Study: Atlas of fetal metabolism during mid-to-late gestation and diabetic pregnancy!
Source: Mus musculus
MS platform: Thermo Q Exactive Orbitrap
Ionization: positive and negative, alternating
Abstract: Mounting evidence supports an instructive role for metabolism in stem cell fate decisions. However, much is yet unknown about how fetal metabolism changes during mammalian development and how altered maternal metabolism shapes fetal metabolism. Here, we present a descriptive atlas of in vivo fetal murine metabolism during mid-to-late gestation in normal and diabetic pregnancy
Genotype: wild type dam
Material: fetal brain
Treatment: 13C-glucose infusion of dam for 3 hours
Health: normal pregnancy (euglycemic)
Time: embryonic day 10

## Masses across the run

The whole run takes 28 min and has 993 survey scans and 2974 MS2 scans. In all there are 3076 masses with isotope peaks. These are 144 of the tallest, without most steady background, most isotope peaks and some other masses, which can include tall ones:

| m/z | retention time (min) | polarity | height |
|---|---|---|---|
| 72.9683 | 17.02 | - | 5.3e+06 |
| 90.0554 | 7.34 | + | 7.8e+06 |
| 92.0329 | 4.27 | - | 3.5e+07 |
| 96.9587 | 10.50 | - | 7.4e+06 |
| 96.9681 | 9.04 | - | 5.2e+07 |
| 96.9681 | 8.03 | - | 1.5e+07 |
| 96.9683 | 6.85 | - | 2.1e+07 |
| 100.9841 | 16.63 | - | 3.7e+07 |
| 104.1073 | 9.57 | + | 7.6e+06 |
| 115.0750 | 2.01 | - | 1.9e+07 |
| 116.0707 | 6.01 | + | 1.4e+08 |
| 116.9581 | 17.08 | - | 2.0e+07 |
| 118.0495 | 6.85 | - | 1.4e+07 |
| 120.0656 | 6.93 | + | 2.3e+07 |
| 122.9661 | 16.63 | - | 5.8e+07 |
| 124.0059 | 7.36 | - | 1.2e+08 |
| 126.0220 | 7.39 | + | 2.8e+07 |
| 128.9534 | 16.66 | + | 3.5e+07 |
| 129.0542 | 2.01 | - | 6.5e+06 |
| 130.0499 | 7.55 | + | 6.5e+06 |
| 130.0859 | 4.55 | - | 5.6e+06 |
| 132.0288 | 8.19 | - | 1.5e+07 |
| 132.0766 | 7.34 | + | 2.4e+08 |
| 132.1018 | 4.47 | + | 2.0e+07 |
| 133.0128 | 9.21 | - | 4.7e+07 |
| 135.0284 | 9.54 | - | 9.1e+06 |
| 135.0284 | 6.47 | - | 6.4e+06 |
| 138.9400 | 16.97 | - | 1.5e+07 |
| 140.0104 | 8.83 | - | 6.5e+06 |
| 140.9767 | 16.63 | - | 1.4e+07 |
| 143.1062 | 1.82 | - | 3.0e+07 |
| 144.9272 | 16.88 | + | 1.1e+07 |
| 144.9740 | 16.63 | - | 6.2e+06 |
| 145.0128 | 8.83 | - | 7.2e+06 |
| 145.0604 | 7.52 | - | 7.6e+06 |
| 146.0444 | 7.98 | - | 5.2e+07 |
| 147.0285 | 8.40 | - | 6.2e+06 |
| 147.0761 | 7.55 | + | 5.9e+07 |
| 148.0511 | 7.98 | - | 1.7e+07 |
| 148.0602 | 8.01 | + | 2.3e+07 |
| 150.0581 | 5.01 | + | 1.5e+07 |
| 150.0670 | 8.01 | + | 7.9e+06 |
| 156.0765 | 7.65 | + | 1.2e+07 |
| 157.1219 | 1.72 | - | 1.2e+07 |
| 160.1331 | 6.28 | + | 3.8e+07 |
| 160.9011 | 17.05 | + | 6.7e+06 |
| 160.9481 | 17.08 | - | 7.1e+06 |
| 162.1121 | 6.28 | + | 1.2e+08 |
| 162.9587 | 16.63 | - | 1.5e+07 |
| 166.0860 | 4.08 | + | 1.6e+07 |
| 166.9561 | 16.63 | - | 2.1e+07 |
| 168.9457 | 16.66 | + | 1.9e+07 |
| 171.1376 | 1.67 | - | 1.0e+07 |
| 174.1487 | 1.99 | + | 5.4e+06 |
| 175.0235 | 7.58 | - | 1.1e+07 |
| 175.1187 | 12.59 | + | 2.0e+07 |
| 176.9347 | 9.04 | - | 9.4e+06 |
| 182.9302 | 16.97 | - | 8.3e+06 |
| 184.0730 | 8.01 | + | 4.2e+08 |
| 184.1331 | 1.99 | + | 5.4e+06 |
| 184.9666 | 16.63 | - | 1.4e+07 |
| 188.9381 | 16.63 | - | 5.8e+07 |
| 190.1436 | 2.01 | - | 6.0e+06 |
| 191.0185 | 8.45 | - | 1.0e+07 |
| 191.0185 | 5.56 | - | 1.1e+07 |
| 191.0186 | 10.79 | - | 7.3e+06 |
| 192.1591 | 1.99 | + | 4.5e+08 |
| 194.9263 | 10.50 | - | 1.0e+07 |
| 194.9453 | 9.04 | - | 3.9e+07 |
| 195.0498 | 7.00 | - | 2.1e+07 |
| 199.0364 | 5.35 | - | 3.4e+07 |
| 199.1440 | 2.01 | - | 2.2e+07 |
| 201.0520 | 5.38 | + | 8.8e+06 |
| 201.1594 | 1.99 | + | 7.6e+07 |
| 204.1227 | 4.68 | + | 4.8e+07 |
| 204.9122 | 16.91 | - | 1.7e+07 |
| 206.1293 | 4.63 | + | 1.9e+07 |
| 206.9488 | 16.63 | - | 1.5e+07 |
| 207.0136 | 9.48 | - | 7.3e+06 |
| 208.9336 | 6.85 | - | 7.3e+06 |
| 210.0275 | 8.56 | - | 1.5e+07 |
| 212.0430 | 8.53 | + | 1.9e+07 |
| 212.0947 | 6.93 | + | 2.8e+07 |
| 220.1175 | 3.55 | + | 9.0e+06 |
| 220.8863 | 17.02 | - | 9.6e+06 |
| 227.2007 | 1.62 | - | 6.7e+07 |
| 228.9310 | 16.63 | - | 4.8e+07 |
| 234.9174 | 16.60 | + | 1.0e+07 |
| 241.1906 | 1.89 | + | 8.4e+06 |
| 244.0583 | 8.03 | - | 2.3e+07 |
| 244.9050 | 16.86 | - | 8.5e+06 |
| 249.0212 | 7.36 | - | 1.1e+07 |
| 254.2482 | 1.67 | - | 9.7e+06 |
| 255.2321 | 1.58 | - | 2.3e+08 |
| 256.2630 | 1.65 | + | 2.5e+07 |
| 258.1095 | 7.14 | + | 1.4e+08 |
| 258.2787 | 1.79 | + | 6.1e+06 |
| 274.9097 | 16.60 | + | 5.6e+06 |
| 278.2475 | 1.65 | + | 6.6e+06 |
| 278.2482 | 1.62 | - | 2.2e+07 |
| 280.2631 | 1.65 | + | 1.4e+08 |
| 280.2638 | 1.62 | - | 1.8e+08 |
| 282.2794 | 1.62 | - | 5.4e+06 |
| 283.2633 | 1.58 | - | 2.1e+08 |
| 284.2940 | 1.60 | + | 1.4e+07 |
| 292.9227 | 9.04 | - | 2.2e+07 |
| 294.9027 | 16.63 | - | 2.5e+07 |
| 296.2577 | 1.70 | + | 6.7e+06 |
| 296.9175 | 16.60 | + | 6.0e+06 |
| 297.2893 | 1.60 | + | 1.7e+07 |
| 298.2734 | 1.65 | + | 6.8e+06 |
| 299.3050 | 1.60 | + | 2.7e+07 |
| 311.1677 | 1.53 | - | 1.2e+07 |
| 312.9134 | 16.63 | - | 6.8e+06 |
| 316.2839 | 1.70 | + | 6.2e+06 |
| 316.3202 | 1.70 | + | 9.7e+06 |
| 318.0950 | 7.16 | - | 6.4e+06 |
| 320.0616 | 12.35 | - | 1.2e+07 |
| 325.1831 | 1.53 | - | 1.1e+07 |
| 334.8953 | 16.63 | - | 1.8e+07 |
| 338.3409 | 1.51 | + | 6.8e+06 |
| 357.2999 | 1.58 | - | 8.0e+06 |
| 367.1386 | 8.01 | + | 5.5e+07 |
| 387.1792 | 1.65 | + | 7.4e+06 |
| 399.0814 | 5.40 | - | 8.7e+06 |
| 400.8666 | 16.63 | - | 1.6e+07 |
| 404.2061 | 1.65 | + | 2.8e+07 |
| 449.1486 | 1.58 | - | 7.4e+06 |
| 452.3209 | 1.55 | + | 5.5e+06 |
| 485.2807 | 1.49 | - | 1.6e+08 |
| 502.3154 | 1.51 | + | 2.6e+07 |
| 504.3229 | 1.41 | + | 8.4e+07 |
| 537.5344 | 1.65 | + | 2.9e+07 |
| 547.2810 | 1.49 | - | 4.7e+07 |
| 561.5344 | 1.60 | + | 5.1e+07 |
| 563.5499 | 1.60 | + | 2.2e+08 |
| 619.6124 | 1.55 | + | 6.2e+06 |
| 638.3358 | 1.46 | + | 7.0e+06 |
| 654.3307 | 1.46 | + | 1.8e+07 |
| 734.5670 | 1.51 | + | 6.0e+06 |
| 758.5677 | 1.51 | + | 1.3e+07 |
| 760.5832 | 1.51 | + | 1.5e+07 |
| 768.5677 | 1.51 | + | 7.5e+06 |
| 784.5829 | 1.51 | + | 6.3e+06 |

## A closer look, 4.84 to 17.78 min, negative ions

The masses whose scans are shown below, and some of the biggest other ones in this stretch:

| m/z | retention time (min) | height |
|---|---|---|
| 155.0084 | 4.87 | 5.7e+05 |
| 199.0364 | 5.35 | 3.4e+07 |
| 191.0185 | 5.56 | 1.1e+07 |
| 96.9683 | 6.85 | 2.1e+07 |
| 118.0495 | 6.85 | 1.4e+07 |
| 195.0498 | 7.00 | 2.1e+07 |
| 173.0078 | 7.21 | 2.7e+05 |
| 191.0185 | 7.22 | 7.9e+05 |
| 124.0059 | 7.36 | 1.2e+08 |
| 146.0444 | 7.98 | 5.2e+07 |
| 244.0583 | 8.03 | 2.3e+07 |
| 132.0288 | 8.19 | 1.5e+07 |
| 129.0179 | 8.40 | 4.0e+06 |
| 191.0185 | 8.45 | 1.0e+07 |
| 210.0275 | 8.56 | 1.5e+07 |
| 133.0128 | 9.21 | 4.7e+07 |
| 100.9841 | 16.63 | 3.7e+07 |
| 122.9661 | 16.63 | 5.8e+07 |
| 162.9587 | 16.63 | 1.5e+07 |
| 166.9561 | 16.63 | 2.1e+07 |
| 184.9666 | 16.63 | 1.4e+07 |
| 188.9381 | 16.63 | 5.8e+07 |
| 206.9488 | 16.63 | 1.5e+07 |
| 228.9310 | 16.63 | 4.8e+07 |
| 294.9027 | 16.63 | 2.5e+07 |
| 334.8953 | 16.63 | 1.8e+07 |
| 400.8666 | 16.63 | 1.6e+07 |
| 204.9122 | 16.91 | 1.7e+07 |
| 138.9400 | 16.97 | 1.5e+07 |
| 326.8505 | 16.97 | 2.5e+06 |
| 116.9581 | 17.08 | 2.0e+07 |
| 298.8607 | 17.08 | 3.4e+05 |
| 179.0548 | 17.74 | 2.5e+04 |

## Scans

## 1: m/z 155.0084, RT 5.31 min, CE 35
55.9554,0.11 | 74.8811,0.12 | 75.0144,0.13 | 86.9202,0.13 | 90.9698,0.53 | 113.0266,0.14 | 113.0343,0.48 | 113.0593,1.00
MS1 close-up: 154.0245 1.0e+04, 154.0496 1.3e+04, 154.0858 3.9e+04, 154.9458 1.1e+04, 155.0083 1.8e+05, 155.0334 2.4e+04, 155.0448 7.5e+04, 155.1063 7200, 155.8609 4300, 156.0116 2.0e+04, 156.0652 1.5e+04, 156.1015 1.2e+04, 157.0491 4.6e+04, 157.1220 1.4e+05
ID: Tentative composition C5H3N2O4-. A better scan would help confirm this. Some main peaks are unassigned, so the spectrum may be mixed.

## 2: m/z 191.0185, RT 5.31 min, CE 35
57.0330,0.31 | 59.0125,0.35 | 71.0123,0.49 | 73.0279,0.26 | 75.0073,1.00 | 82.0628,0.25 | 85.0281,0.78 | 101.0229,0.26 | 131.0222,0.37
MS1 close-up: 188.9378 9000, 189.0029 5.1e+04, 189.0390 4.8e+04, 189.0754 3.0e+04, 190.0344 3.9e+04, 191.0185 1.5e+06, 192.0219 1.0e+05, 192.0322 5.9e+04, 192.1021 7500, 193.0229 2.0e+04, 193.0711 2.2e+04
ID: Tentative composition C6H7O7-. A better scan would help confirm this.

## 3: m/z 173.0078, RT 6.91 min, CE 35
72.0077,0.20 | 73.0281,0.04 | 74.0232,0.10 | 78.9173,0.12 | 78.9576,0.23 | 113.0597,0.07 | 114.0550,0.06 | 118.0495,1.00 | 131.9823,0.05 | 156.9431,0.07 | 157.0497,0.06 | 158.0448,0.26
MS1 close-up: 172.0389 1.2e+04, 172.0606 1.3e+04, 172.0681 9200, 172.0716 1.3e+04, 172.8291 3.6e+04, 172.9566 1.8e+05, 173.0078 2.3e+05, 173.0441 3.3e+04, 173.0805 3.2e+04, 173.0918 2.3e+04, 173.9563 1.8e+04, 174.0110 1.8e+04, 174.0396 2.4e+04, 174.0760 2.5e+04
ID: Composition C6H5O6-; not identified further. A better scan would help confirm this. Some main peaks are unassigned, so the spectrum may be mixed. The spectrum may be mixed.

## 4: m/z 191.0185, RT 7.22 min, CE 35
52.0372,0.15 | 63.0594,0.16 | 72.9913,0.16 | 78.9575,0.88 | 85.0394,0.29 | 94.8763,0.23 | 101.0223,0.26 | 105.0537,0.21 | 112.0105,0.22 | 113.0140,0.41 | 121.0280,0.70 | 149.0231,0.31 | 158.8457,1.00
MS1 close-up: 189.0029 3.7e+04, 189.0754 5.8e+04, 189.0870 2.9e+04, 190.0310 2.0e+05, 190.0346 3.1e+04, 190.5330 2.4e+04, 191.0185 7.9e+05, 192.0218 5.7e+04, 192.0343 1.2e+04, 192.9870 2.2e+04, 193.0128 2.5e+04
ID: Composition C6H7O7-; not identified further. A better scan would help confirm this. Some main peaks are unassigned, so the spectrum may be mixed.

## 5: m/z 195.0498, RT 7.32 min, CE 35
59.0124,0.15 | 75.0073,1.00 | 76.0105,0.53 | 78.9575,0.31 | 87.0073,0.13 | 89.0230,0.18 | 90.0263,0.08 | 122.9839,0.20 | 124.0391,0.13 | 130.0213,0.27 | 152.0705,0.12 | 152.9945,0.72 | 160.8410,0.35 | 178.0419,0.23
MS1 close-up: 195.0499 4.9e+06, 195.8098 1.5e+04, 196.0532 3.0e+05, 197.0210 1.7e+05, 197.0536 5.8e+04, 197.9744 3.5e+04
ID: Composition C6H11O7-; not identified further. A better scan would help confirm this. Some main peaks are unassigned, so the spectrum may be mixed.

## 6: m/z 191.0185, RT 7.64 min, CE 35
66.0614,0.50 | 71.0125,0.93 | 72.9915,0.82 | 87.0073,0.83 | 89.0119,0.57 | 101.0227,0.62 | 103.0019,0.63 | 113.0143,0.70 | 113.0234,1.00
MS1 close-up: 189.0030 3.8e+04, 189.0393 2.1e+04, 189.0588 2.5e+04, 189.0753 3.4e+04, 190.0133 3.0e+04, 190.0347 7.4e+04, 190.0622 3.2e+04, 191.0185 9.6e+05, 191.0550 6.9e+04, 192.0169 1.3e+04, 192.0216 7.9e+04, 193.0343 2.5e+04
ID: Tentative composition C6H7O7-. Some main peaks are unassigned, so the spectrum may be mixed.

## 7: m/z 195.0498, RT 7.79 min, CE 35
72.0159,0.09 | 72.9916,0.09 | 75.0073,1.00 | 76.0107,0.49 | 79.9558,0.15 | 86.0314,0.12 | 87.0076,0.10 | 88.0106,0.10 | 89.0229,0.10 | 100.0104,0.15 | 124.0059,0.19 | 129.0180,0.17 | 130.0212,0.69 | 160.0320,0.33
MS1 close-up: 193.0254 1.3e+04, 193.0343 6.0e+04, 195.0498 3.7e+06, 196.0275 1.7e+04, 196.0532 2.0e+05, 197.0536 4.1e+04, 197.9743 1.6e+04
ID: Composition C6H11O7-; not identified further. Some main peaks are unassigned, so the spectrum may be mixed.

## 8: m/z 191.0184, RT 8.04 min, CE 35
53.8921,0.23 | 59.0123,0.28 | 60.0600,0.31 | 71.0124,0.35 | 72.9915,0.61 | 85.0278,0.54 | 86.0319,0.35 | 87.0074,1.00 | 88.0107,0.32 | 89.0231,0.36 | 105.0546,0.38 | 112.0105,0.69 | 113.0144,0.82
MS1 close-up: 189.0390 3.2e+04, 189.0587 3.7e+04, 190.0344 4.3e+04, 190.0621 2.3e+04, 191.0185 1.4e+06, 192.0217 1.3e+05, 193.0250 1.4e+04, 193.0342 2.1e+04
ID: Tentative composition C6H7O7-. Some main peaks are unassigned, so the spectrum may be mixed.

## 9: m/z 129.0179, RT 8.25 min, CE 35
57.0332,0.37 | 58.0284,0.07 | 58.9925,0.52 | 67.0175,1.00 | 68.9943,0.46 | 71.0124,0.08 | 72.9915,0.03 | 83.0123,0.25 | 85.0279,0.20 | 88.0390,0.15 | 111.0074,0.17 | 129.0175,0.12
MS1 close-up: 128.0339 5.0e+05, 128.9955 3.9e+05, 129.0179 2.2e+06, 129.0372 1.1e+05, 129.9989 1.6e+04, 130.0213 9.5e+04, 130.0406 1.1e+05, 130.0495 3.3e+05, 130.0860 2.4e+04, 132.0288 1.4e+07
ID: Mass differences fit H2O to 111.0074, CO2 to 85.0279, CH2O2 to 83.0123. Formula: undetermined. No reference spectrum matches.

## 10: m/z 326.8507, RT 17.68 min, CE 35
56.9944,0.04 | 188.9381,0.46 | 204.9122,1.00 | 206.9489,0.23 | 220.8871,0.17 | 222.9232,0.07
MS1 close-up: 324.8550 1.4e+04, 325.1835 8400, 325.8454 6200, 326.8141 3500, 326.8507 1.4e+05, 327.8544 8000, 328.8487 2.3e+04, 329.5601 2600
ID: Likely inorganic or metal-containing ion. (p = 0.80)

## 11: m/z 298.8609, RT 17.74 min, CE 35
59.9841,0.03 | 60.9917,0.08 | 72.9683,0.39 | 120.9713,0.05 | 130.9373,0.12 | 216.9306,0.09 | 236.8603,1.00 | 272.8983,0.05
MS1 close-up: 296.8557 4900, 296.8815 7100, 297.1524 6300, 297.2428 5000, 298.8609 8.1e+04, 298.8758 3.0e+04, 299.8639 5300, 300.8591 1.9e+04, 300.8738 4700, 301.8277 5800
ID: Likely inorganic or metal-containing ion. (p = 0.80)

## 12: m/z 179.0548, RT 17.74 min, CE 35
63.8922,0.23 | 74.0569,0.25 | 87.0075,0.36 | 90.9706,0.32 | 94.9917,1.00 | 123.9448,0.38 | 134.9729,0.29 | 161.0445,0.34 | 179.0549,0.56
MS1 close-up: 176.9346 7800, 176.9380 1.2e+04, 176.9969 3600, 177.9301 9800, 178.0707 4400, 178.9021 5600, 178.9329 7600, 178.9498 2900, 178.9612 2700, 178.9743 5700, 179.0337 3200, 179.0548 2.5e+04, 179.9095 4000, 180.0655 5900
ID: Composition C6H11O6-; not identified further. A better scan would help confirm this. Some main peaks are unassigned, so the spectrum may be mixed. The spectrum may be mixed.

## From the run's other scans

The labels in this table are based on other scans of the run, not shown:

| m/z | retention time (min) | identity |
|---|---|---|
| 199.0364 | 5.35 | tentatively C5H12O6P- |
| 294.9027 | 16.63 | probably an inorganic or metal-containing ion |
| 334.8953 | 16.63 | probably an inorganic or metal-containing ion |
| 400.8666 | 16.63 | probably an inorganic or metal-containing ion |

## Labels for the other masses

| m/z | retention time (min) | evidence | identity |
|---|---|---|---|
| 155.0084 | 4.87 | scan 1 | tentatively C5H3N2O4- (the spectrum may be mixed) |
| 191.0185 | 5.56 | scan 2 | tentatively C6H7O7- |
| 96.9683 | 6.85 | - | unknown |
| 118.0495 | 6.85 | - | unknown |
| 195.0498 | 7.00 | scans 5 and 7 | probably C6H11O7- (the spectrum may be mixed) |
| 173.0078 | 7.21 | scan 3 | probably C6H5O6- (the spectrum may be mixed) |
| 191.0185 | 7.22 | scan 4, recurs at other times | probably C6H7O7- (the spectrum may be mixed) (perhaps background, or a peak's tail) |
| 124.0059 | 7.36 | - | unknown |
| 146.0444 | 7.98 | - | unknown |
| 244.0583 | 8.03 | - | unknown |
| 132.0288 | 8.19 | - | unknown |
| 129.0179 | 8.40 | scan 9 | unknown |
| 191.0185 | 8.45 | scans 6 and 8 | tentatively C6H7O7- (the spectrum may be mixed) |
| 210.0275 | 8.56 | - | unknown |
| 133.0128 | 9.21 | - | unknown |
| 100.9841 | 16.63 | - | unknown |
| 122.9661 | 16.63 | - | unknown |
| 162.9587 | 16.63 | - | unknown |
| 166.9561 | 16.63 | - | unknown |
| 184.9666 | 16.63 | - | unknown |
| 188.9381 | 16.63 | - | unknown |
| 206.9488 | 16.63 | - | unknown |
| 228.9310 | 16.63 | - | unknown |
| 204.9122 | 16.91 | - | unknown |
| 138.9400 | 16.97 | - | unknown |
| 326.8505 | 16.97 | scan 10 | probably an inorganic or metal-containing ion |
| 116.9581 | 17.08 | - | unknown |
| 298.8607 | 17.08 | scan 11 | probably an inorganic or metal-containing ion |
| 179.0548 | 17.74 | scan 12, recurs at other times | probably C6H11O6- (the spectrum may be mixed) (perhaps background, or a peak's tail) |